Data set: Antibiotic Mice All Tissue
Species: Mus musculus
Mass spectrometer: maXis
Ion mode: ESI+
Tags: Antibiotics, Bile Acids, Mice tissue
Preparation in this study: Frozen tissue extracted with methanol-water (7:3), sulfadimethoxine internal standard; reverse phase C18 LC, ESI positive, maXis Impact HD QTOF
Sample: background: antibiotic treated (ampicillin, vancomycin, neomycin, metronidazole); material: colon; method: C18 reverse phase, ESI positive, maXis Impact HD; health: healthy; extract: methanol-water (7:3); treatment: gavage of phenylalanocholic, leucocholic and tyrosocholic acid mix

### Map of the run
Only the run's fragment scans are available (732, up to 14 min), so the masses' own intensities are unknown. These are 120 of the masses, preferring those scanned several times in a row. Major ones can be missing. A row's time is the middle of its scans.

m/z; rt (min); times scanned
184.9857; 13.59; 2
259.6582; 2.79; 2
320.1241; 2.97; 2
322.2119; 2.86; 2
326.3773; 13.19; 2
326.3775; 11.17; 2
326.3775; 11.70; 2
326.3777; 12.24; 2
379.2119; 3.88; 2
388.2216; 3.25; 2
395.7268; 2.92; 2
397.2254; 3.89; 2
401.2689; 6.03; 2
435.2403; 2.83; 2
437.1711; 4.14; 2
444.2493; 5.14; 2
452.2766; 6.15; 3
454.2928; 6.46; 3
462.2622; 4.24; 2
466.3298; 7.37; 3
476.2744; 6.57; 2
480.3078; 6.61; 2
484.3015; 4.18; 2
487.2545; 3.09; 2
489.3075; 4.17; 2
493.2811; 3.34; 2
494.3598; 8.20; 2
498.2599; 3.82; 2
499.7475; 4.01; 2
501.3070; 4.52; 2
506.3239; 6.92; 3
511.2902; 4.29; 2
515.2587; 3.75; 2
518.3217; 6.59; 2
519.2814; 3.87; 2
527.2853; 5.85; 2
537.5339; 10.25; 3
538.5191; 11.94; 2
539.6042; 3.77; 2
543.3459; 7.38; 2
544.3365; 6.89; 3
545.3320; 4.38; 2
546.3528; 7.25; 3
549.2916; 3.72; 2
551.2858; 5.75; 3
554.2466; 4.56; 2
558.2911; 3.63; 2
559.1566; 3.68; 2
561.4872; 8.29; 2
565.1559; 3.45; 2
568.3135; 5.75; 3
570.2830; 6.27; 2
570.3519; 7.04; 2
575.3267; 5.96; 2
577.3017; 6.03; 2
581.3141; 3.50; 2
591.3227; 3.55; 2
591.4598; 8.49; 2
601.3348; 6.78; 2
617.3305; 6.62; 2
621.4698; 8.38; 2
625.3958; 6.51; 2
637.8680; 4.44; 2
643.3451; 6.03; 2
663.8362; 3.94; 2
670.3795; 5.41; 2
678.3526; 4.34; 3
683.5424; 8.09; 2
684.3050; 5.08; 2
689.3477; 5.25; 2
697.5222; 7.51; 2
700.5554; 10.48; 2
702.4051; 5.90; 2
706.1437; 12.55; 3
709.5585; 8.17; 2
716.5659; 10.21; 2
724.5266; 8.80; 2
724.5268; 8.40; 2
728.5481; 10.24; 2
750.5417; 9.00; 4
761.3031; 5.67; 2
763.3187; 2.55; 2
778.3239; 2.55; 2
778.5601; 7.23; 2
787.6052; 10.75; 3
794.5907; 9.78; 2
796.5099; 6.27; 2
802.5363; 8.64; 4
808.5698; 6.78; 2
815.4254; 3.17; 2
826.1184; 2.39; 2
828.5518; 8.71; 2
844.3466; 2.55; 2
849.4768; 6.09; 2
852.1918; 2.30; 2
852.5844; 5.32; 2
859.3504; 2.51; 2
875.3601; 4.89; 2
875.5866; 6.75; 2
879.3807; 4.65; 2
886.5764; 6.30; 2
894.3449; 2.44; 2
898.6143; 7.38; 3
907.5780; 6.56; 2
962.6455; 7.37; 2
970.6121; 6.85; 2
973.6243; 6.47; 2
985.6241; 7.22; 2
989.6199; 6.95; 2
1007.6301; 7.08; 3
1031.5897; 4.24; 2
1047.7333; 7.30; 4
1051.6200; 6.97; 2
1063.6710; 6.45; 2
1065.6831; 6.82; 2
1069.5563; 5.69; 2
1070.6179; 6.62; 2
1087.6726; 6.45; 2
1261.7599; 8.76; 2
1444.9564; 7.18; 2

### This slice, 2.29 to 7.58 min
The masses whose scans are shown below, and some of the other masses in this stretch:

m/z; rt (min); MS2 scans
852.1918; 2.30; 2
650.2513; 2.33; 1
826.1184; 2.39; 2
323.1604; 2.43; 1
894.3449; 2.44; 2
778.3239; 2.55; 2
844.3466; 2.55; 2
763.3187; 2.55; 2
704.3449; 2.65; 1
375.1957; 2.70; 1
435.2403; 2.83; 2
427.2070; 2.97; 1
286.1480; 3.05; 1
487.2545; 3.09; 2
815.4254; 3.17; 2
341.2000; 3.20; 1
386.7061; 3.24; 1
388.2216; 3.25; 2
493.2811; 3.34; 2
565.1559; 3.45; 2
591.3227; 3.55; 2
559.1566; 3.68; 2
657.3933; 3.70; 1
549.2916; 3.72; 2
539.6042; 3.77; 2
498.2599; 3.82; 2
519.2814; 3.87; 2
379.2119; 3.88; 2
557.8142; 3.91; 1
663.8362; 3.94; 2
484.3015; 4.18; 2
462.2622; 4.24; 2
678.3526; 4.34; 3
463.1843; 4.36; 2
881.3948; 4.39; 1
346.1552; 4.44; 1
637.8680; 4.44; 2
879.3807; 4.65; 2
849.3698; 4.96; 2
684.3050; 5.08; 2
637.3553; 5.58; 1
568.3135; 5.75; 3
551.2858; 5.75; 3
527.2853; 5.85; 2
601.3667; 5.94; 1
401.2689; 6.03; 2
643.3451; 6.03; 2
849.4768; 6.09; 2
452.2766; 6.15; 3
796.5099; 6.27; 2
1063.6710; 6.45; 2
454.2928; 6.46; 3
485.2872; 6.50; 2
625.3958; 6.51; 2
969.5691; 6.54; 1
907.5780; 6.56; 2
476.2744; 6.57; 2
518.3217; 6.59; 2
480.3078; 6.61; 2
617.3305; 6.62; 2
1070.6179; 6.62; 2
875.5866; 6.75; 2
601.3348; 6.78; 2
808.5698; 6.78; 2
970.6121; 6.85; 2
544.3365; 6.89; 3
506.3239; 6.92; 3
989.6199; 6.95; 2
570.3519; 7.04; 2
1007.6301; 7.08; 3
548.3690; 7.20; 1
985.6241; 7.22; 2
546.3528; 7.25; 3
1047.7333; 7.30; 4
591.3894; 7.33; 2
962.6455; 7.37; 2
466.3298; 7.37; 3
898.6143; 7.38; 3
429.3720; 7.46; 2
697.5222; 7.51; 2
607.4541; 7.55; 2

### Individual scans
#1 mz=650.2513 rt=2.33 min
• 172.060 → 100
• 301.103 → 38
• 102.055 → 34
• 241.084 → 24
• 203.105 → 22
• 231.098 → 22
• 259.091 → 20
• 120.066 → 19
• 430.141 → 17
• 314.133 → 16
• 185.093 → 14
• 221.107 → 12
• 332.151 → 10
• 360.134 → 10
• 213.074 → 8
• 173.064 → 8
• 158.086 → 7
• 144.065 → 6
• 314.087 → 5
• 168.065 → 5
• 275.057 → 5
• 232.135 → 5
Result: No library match. No confident formula. By mass alone: 144.065 C6H10NO3+, 102.055 C4H8NO2+.

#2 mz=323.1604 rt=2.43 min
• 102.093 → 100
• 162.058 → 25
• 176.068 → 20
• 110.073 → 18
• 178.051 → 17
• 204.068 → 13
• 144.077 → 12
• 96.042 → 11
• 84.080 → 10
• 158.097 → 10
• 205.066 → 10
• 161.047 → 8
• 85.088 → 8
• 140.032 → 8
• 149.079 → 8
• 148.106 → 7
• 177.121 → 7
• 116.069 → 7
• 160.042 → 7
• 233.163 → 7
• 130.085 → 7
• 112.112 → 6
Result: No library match. No confident formula. By mass alone: 144.077 C5H10N3O2+, 112.112 C7H14N+, 84.080 C5H10N+.

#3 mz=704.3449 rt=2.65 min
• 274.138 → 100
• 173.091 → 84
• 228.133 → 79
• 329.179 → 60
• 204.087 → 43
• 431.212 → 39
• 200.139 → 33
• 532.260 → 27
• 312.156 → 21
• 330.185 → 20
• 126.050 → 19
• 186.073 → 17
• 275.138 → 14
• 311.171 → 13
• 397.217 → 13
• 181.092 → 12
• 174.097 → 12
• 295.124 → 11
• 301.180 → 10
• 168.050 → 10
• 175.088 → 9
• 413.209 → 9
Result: Likely formula C29H49N7O13 ([M+H]+, ion C29H50N7O13+). (p = 0.89).
Peak assignments:
m/z 168.050 C4H10NO6+
m/z 173.091 C7H13N2O3+
m/z 181.092 C4H13N4O4+
m/z 200.139 C9H18N3O2+
m/z 204.087 C8H14NO5+
m/z 228.133 C10H18N3O3+
m/z 274.138 C9H18N6O4+•
m/z 275.138 C13H17N5O2+•
m/z 301.180 C19H25O3+
m/z 329.179 C9H25N6O7+
m/z 330.185 C23H24NO+
m/z 397.217 C16H33N2O9+
m/z 431.212 C17H35O12+

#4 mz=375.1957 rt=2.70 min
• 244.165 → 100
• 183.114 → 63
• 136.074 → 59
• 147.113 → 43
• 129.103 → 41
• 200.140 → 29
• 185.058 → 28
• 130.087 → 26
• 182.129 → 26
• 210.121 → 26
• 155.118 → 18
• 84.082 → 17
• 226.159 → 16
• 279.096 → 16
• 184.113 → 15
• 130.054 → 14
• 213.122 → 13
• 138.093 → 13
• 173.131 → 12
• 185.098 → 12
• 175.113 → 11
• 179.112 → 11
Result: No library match. No confident formula. By mass alone: 155.118 C8H15N2O+, 129.103 C6H13N2O+.

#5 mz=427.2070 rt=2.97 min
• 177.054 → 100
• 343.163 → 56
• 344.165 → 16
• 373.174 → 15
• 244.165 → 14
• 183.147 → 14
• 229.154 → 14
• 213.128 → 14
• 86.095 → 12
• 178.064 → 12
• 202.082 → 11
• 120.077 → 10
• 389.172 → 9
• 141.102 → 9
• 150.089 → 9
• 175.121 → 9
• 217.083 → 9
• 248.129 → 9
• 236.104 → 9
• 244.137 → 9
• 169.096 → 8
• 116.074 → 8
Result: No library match. No confident formula.

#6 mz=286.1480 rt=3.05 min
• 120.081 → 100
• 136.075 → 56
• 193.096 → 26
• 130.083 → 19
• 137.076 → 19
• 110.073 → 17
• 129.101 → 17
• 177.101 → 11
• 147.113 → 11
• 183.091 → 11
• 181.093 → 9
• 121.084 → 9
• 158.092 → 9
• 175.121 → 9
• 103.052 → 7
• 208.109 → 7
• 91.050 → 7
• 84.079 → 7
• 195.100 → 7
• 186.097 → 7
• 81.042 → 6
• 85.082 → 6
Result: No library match. No confident formula. By mass alone: 147.113 C6H15N2O2+, 120.081 C8H10N+. Commonly read as 120.081 (phenylalanine immonium), though other structures fit.

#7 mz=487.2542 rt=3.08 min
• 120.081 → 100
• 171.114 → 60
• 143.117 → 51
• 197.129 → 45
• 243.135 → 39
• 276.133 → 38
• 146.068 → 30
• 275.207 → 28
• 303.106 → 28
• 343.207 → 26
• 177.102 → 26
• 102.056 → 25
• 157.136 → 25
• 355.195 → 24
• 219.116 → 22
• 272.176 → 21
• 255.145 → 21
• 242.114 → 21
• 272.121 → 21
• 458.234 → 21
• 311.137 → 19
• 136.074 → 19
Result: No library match. No confident formula. By mass alone: 120.081 C8H10N+, 102.056 C4H8NO2+. Commonly read as 120.081 (phenylalanine immonium), though other structures fit.

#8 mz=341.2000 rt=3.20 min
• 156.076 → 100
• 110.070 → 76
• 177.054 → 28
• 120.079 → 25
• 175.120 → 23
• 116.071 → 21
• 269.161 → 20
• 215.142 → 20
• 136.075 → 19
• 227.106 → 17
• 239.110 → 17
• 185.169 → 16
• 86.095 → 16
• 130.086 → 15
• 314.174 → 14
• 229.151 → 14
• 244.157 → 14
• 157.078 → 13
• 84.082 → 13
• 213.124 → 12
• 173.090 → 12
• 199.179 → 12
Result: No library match. No confident formula. By mass alone: 130.086 C6H12NO2+, 116.071 C5H10NO2+.

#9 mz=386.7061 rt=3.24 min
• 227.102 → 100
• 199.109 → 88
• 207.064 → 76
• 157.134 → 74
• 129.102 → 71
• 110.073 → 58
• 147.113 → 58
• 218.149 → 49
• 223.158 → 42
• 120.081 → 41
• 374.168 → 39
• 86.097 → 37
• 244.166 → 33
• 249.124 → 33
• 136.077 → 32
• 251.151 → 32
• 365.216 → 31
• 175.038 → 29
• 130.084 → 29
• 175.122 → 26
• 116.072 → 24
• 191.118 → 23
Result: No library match. No confident formula. By mass alone: 157.134 C8H17N2O+, 147.113 C6H15N2O2+, 120.081 C8H10N+, 86.097 C5H12N+. Commonly read as 120.081 (phenylalanine immonium), 86.097 (leucine or isoleucine immonium), though other structures fit.

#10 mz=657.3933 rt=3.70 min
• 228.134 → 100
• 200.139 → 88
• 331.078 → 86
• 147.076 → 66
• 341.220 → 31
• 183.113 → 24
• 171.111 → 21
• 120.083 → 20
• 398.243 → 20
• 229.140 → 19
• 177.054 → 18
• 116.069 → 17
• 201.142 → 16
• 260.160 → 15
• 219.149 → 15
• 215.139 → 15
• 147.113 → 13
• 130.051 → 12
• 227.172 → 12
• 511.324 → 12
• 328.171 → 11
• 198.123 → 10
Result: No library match. No confident formula. By mass alone: 147.113 C6H15N2O2+, 147.076 C5H11N2O3+.

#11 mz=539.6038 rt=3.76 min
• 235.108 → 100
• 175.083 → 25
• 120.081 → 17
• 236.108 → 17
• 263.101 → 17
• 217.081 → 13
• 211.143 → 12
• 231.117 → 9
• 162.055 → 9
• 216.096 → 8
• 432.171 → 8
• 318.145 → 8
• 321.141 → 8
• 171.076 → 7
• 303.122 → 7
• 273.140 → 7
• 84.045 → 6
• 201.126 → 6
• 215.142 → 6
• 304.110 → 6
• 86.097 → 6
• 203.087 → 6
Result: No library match. No confident formula. By mass alone: 171.076 C7H11N2O3+, 120.081 C8H10N+, 86.097 C5H12N+. Commonly read as 120.081 (phenylalanine immonium), though other structures fit.

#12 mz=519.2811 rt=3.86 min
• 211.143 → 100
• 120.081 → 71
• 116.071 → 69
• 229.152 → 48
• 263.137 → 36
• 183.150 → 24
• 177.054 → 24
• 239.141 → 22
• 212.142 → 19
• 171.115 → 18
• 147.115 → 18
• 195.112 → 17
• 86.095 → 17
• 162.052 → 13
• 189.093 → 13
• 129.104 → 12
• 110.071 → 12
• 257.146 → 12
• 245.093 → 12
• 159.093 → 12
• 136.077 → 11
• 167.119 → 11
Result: The ion is C26H39N4O7+. (p = 0.94). Likely class: Carboxylic acids and derivatives.
Peak assignments:
m/z 110.071 C5H8N3+
m/z 116.071 C5H10NO2+
m/z 120.081 C8H10N+
m/z 167.119 C9H15N2O+
m/z 177.054 C10H9O3+
m/z 183.150 C10H19N2O+
m/z 239.141 C15H17N3+•
m/z 245.093 C13H13N2O3+
m/z 257.146 C7H21N4O6+

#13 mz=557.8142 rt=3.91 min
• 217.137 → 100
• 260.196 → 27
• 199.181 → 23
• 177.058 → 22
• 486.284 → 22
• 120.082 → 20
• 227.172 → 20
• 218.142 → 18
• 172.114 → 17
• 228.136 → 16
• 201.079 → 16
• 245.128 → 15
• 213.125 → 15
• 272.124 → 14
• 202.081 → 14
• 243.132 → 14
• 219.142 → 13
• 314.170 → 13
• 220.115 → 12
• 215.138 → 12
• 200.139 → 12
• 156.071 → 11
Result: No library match. No confident formula.

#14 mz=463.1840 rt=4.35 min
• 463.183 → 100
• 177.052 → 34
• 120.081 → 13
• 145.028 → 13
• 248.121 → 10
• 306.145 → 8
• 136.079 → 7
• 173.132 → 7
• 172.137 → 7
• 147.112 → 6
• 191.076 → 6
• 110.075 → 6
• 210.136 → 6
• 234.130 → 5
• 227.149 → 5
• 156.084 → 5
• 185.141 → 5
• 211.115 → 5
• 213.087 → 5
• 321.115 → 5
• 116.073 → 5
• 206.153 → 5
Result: [M+Na]+ of C24H28N2O6, probably Diferuloyl putrescine, COc1cc(C=CC(=O)NCCCCNC(=O)C=Cc2ccc(O)c(OC)c2)ccc1O. (p = 0.77). Likely class: Cinnamic acids and derivatives. Another ion of the same compound would help confirm this.
Peak assignments:
m/z 120.081 C8H10N+
m/z 145.028 C9H5O2+
m/z 173.132 C13H17+
m/z 177.052 C8H10NaO3+
m/z 206.153 C13H20NO+
m/z 210.136 C11H18N2O2+•
m/z 213.087 C9H13N2O4+
m/z 306.145 C15H23NaO5+•
m/z 321.115 C23H15NO+•
m/z 463.183 precursor

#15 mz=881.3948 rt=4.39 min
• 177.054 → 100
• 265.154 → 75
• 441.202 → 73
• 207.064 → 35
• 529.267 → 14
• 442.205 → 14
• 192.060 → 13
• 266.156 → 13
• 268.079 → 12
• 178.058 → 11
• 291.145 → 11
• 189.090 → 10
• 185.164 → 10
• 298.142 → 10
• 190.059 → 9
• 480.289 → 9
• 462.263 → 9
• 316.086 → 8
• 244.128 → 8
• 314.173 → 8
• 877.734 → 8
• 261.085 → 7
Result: Comes out with scan 14, and the two masses fit one molecule, C24H28N2O6, as [M+Na]+ there and [2M+H]+ here. The ion is then C48H57N4O12+.
Peak assignments:
m/z 177.054 C10H9O3+
m/z 185.164 C10H21N2O+
m/z 189.090 C10H11N3O+•
m/z 207.064 C9H9N3O3+•
m/z 265.154 C14H21N2O3+
m/z 441.202 C24H29N2O6+
m/z 462.263 C29H36NO4+
m/z 480.289 C33H38NO2+

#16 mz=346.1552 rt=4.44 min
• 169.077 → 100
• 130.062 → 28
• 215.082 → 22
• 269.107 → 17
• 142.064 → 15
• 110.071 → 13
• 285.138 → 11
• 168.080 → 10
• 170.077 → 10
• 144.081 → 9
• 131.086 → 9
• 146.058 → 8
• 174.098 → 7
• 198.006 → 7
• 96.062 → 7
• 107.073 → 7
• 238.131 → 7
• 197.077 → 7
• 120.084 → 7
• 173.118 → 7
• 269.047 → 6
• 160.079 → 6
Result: Tentative composition C21H20N3O2+. (p = 0.59).
Peak assignments:
m/z 110.071 C5H8N3+
m/z 130.062 C4H8N3O2+
m/z 131.086 C10H11+
m/z 144.081 C10H10N+
m/z 168.080 C12H10N+ (loss of C9H10N2O2)
m/z 169.077 C11H9N2+ (loss of C10H11NO2)
m/z 215.082 C12H11N2O2+ (loss of C9H9N)
m/z 269.107 C19H13N2+ (loss of C2H7NO2)
m/z 285.138 C20H17N2+ (loss of CH3NO2)
Candidates for C21H19N3O2 [M+H]+, with the chance of each:
Cc1cccc(NC(=O)CC2Nc3cccc4cccc(c34)NC2=O)c1, p=0.23
Cc1ccc(NC(=O)CC2Nc3cccc4cccc(c34)NC2=O)cc1, p=0.14
O=C(O)C1Cc2c([nH]c3ccccc23)C(Cc2c[nH]c3ccccc23)N1, p=0.04
none of these, p=0.59

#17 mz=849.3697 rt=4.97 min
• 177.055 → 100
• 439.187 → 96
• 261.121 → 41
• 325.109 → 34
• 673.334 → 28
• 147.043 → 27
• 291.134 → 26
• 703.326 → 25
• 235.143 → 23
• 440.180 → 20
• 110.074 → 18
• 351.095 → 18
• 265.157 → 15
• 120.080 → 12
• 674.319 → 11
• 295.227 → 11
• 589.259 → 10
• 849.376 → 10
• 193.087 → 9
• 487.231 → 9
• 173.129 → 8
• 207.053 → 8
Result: Likely formula C47H52N4O11 ([M+H]+, ion C47H53N4O11+). A better scan would help confirm this. (p = 0.72).
Peak assignments:
m/z 120.080 C8H10N+
m/z 147.043 C7H5N3O+•
m/z 173.129 C8H17N2O2+
m/z 177.055 C10H9O3+
m/z 265.157 C17H19N3+•
m/z 291.134 C15H19N2O4+
m/z 295.227 C18H31O3+
m/z 325.109 C20H13N4O+
m/z 351.095 C16H17NO8+•
m/z 439.187 C24H27N2O6+
m/z 440.180 C20H28N2O9+•
m/z 589.259 C38H37O6+
m/z 674.319 C38H46N2O9+•
m/z 849.376 precursor

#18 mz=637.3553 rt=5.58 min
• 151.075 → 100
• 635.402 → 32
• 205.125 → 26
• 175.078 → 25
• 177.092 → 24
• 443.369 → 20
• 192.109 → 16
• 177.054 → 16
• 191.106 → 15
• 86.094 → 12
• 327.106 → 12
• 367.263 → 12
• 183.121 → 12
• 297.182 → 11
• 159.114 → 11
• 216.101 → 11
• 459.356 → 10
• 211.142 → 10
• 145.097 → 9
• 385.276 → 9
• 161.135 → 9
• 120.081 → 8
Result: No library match. No confident formula. By mass alone: 145.097 C6H13N2O2+, 120.081 C8H10N+.

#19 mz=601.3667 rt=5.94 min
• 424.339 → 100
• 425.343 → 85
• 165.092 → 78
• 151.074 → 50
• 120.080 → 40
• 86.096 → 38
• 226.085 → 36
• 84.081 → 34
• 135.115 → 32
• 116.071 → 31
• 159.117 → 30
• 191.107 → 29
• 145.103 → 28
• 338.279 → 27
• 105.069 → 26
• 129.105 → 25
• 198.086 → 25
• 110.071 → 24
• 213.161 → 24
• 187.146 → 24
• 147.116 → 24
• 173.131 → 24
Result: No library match. No confident formula. By mass alone: 165.092 C10H13O2+, 159.117 C12H15+, 147.116 C11H15+, 116.071 C5H10NO2+, 110.071 C5H8N3+, 86.096 C5H12N+, 84.081 C5H10N+. Commonly read as 110.071 (histidine immonium), 84.081 (lysine or pipecolate immonium), though other structures fit.

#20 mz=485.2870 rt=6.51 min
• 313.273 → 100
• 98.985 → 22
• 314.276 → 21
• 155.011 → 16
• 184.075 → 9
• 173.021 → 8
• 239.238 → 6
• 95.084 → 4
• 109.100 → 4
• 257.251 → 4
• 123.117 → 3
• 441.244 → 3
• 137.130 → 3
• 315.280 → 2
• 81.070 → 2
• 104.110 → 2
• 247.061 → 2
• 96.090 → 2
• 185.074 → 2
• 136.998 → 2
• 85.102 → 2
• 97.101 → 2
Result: Tentatively the lipid LPG 16:0 (C22H45O9P, [M+H]+). (p = 0.67).
Peak assignments:
m/z 98.985 H4O4P+
m/z 155.011 C3H8O5P+
m/z 173.021 C3H10O6P+
m/z 239.238 C16H31O+
m/z 313.273 C19H37O3+ (loss of C3H9O6P)

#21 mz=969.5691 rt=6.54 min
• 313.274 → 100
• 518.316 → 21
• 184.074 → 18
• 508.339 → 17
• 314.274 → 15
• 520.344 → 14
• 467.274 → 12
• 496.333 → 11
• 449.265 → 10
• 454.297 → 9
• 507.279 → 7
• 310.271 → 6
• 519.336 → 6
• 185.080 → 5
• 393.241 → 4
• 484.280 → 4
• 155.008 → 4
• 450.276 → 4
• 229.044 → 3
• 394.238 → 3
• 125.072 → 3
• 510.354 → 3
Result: Elutes with scan 20, and together they fit one molecule, C22H45O9P, as [M+H]+ there and [2M+H]+ here. Tentatively the lipid LPG 16:0 (C22H45O9P, [2M+H]+). Another ion of the same compound would help confirm this. (p = 0.70).
Peak assignments:
m/z 313.274 C19H37O3+
m/z 393.241 C19H38O6P+
m/z 449.265 C22H42O7P+
m/z 467.274 C36H35+
m/z 519.336 C27H53O5P2+

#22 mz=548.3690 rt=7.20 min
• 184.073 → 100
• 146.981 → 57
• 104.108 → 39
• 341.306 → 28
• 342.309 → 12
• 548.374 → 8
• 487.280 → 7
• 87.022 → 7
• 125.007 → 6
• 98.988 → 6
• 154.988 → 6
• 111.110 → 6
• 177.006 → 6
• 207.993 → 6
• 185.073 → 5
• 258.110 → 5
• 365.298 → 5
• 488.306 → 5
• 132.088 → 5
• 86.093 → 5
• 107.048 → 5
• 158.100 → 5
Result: Tentatively the lipid LPC 20:2 (C28H54NO7P, [M+H]+). (p = 0.61).
Peak assignments:
m/z 184.073 C5H15NO4P+
m/z 258.110 C8H21NO6P+
m/z 341.306 C21H41O3+
m/z 548.374 precursor

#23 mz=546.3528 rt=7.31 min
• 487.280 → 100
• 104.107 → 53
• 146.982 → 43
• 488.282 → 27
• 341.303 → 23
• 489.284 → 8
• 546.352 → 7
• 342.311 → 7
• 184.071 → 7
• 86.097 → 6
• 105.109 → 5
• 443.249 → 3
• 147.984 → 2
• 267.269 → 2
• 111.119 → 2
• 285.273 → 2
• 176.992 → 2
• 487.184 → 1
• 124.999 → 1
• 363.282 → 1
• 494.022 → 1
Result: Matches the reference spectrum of LPC 18:0: C26H54NO7P, ion [M+Na]+.
Peak assignments:
m/z 104.107 C5H14NO+
m/z 146.982 C2H5NaO4P+
m/z 176.992 C3H7NaO5P+
m/z 487.280 C23H45NaO7P+ (loss of C3H9N)
m/z 546.352 precursor

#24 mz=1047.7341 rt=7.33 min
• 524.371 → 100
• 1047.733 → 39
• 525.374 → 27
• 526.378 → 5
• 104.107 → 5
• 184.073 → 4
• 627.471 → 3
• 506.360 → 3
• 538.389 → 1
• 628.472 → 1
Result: Appears at about the same time as scan 23, and together they fit one molecule, C26H54NO7P, as [M+Na]+ there and [2M+H]+ here. That would make the ion C52H109N2O14P2+.

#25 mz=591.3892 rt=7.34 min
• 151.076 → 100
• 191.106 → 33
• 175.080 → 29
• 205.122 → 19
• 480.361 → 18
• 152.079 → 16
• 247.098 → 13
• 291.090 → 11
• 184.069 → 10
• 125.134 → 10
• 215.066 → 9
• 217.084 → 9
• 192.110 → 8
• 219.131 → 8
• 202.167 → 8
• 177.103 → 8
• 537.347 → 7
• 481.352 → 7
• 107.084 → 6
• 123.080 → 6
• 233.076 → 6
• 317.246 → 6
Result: Tentative composition C34H55O8+. A better scan would help confirm this. (p = 0.69).
Peak assignments:
m/z 123.080 C8H11O+
m/z 151.076 C9H11O2+
m/z 191.106 C12H15O2+
m/z 205.122 C13H17O2+
m/z 317.246 C21H33O2+
m/z 480.361 C32H48O3+•
m/z 481.352 C28H49O6+ (loss of C6H6O2)

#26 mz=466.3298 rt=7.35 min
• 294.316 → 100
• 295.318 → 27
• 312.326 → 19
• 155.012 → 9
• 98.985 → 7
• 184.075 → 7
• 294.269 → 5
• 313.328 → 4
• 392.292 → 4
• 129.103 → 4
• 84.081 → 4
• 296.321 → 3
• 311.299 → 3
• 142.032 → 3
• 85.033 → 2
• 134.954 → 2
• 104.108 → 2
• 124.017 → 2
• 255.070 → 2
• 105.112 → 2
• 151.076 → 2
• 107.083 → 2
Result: Likely the lipid LPE O-18:1 (C23H48NO6P, [M+H]+). A better scan would help confirm this. (p = 0.71).
Peak assignments:
m/z 98.985 H4O4P+
m/z 294.316 C20H40N+ (loss of C3H9O6P)
m/z 312.326 C20H42NO+ (loss of C3H7O5P)
m/z 392.292 C20H43NO4P+ (loss of C3H6O2)

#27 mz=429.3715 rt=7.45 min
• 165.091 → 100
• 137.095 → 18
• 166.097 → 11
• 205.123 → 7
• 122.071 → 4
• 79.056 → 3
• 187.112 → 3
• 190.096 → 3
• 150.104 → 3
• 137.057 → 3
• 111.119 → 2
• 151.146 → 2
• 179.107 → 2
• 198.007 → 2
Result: Tentative composition C29H49O2+. A better scan would help confirm this. (p = 0.79).
Peak assignments:
m/z 165.091 C10H13O2+
m/z 205.123 C13H17O2+

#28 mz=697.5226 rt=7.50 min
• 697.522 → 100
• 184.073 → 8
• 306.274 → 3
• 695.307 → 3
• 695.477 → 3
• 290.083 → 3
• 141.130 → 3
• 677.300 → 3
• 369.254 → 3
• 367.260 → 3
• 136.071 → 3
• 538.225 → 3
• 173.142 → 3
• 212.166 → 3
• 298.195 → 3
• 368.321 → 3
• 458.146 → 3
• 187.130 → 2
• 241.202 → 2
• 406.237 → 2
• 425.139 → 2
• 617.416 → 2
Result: Tentative composition C37H75N2NaO6P+. Another ion of the same compound would help confirm this.

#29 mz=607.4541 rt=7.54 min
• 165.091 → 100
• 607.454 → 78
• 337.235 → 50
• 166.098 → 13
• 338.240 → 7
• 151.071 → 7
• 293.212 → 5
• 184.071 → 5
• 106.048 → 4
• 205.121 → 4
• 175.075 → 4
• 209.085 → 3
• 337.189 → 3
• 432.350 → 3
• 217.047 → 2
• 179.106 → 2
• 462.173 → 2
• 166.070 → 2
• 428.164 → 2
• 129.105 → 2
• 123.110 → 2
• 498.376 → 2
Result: Tentative composition C34H64NaO7+.
Peak assignments:
m/z 165.091 C10H13O2+
m/z 293.212 C18H29O3+
m/z 337.235 C18H34NaO4+
m/z 607.454 precursor

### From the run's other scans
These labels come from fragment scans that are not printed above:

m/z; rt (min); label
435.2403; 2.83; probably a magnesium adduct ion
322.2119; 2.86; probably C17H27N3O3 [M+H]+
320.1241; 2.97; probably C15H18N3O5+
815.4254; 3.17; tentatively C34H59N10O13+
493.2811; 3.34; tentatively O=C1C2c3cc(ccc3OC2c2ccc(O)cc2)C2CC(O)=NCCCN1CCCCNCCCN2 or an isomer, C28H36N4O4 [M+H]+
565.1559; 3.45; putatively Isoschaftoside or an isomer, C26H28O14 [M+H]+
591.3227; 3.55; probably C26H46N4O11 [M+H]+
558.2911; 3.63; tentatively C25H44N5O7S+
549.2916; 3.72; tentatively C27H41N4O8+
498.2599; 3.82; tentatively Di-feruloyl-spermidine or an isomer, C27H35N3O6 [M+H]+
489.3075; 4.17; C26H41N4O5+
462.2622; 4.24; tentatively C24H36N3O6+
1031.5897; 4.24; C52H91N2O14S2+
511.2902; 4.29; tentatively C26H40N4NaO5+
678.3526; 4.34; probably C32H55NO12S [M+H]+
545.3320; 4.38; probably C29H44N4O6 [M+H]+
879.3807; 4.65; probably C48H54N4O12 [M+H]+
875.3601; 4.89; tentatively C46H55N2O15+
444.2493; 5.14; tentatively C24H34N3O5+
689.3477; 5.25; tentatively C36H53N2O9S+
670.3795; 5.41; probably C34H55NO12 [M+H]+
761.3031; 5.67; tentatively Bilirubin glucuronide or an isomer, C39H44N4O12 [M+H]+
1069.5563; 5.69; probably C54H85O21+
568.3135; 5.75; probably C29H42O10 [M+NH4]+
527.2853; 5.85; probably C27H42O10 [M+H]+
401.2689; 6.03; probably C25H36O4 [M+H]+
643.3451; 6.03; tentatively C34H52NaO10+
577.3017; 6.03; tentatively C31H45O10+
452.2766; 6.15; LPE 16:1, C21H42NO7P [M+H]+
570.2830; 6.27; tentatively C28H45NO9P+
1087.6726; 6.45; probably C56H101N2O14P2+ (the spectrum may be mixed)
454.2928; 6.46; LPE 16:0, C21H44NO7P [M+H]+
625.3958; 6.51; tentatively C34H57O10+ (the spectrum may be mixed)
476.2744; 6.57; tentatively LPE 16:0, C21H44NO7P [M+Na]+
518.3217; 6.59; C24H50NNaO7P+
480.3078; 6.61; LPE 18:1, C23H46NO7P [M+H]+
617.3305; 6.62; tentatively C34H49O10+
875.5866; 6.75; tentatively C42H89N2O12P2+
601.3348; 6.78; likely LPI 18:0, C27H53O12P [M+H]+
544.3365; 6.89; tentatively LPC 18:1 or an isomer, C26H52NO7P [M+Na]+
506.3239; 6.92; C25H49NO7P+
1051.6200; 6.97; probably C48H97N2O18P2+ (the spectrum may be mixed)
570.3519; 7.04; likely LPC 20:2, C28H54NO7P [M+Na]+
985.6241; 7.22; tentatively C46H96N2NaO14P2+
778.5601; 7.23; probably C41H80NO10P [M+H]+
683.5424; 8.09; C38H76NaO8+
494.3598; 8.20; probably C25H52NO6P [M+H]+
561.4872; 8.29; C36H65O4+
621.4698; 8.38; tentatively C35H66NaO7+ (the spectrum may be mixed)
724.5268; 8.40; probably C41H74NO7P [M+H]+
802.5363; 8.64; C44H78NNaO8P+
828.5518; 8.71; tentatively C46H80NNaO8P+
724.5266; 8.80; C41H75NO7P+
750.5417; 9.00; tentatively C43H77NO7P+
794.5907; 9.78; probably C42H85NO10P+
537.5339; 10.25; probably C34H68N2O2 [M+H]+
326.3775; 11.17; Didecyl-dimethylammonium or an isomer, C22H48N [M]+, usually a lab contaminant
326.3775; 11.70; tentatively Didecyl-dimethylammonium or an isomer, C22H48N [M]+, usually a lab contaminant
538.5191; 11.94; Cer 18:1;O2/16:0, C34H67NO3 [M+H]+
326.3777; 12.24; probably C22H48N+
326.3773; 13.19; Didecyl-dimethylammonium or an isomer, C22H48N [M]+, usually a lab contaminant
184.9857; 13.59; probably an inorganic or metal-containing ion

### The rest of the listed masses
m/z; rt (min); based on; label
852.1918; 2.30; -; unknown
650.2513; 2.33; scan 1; unknown
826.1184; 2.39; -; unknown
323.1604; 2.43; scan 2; unknown
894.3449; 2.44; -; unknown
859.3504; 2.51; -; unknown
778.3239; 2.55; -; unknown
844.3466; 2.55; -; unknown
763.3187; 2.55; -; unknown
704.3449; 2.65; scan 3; probably C29H49N7O13 [M+H]+
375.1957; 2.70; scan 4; unknown
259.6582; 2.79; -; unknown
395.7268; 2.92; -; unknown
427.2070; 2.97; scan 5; unknown
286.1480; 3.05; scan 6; unknown
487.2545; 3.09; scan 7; unknown
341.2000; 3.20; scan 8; unknown
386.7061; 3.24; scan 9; unknown
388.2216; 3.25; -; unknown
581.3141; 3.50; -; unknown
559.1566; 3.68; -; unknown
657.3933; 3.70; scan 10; unknown
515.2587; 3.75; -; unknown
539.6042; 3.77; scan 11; unknown
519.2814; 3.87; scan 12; C26H39N4O7+
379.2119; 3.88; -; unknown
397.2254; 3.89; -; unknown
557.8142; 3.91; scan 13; unknown
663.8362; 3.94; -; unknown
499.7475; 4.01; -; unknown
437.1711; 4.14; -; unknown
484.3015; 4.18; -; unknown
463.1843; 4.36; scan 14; likely Diferuloyl putrescine, C24H28N2O6 [M+Na]+
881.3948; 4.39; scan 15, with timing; probably [2M+H]+ of the molecule that gives 463.1843 (likely Diferuloyl putrescine)
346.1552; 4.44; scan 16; tentatively C21H20N3O2+
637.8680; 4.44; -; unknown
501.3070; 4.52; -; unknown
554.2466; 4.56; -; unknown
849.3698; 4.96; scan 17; probably C47H52N4O11 [M+H]+
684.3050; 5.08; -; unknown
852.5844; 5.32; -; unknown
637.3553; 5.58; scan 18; unknown
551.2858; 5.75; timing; probably [M+H]+ of the molecule that gives 568.3135 (C29H42O10)
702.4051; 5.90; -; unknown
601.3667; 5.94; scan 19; unknown
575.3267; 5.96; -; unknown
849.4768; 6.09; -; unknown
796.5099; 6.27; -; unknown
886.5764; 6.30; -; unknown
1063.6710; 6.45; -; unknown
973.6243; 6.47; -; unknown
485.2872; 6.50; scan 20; tentatively LPG 16:0, C22H45O9P [M+H]+
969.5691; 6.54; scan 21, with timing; probably [2M+H]+ of the molecule that gives 485.2872 (tentatively LPG 16:0)
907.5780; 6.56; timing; probably [2M+H]+ of the molecule that gives 476.2744 (tentatively LPE 16:0)
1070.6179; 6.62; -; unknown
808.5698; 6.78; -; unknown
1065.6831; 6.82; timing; probably [2M+Na]+ of the molecule that gives 544.3365 (tentatively LPC 18:1 or an isomer)
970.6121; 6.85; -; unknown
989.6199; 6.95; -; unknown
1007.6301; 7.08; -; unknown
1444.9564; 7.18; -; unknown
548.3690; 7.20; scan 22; tentatively LPC 20:2, C28H54NO7P [M+H]+
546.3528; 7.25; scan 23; putatively LPC 18:0, C26H54NO7P [M+Na]+
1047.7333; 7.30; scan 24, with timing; probably [2M+H]+ of the molecule that gives 546.3528 (putatively LPC 18:0)
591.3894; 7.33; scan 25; tentatively C34H55O8+
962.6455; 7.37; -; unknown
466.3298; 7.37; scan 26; likely LPE O-18:1, C23H48NO6P [M+H]+
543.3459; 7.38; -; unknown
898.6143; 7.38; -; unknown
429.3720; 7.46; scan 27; tentatively C29H49O2+
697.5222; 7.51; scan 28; tentatively C37H75N2NaO6P+
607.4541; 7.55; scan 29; tentatively C34H64NaO7+
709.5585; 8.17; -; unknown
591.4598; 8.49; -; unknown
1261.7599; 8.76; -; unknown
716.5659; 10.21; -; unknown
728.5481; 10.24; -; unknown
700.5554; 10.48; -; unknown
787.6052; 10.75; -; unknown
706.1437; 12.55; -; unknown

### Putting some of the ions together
- At 4.36 min, 2 masses probably come from one molecule, likely Diferuloyl putrescine (C24H28N2O6): 463.1843 [M+Na]+ and 881.3948 [2M+H]+.
- At 5.75 min, 2 masses probably come from one molecule, C29H42O10: 568.3135 [M+NH4]+ and 551.2858 [M+H]+.
- At 6.50 min, 2 masses probably come from one molecule, tentatively LPG 16:0 (C22H45O9P): 485.2872 [M+H]+ and 969.5691 [2M+H]+.
- At 6.57 min, 2 masses probably come from one molecule, tentatively LPE 16:0 (C21H44NO7P): 476.2744 [M+Na]+ and 907.5780 [2M+H]+.
- At 6.89 min, 2 masses probably come from one molecule, tentatively LPC 18:1 or an isomer (C26H52NO7P): 544.3365 [M+Na]+ and 1065.6831 [2M+Na]+.
- At 7.25 min, 2 masses probably come from one molecule, putatively LPC 18:0 (C26H54NO7P): 546.3528 [M+Na]+ and 1047.7333 [2M+H]+.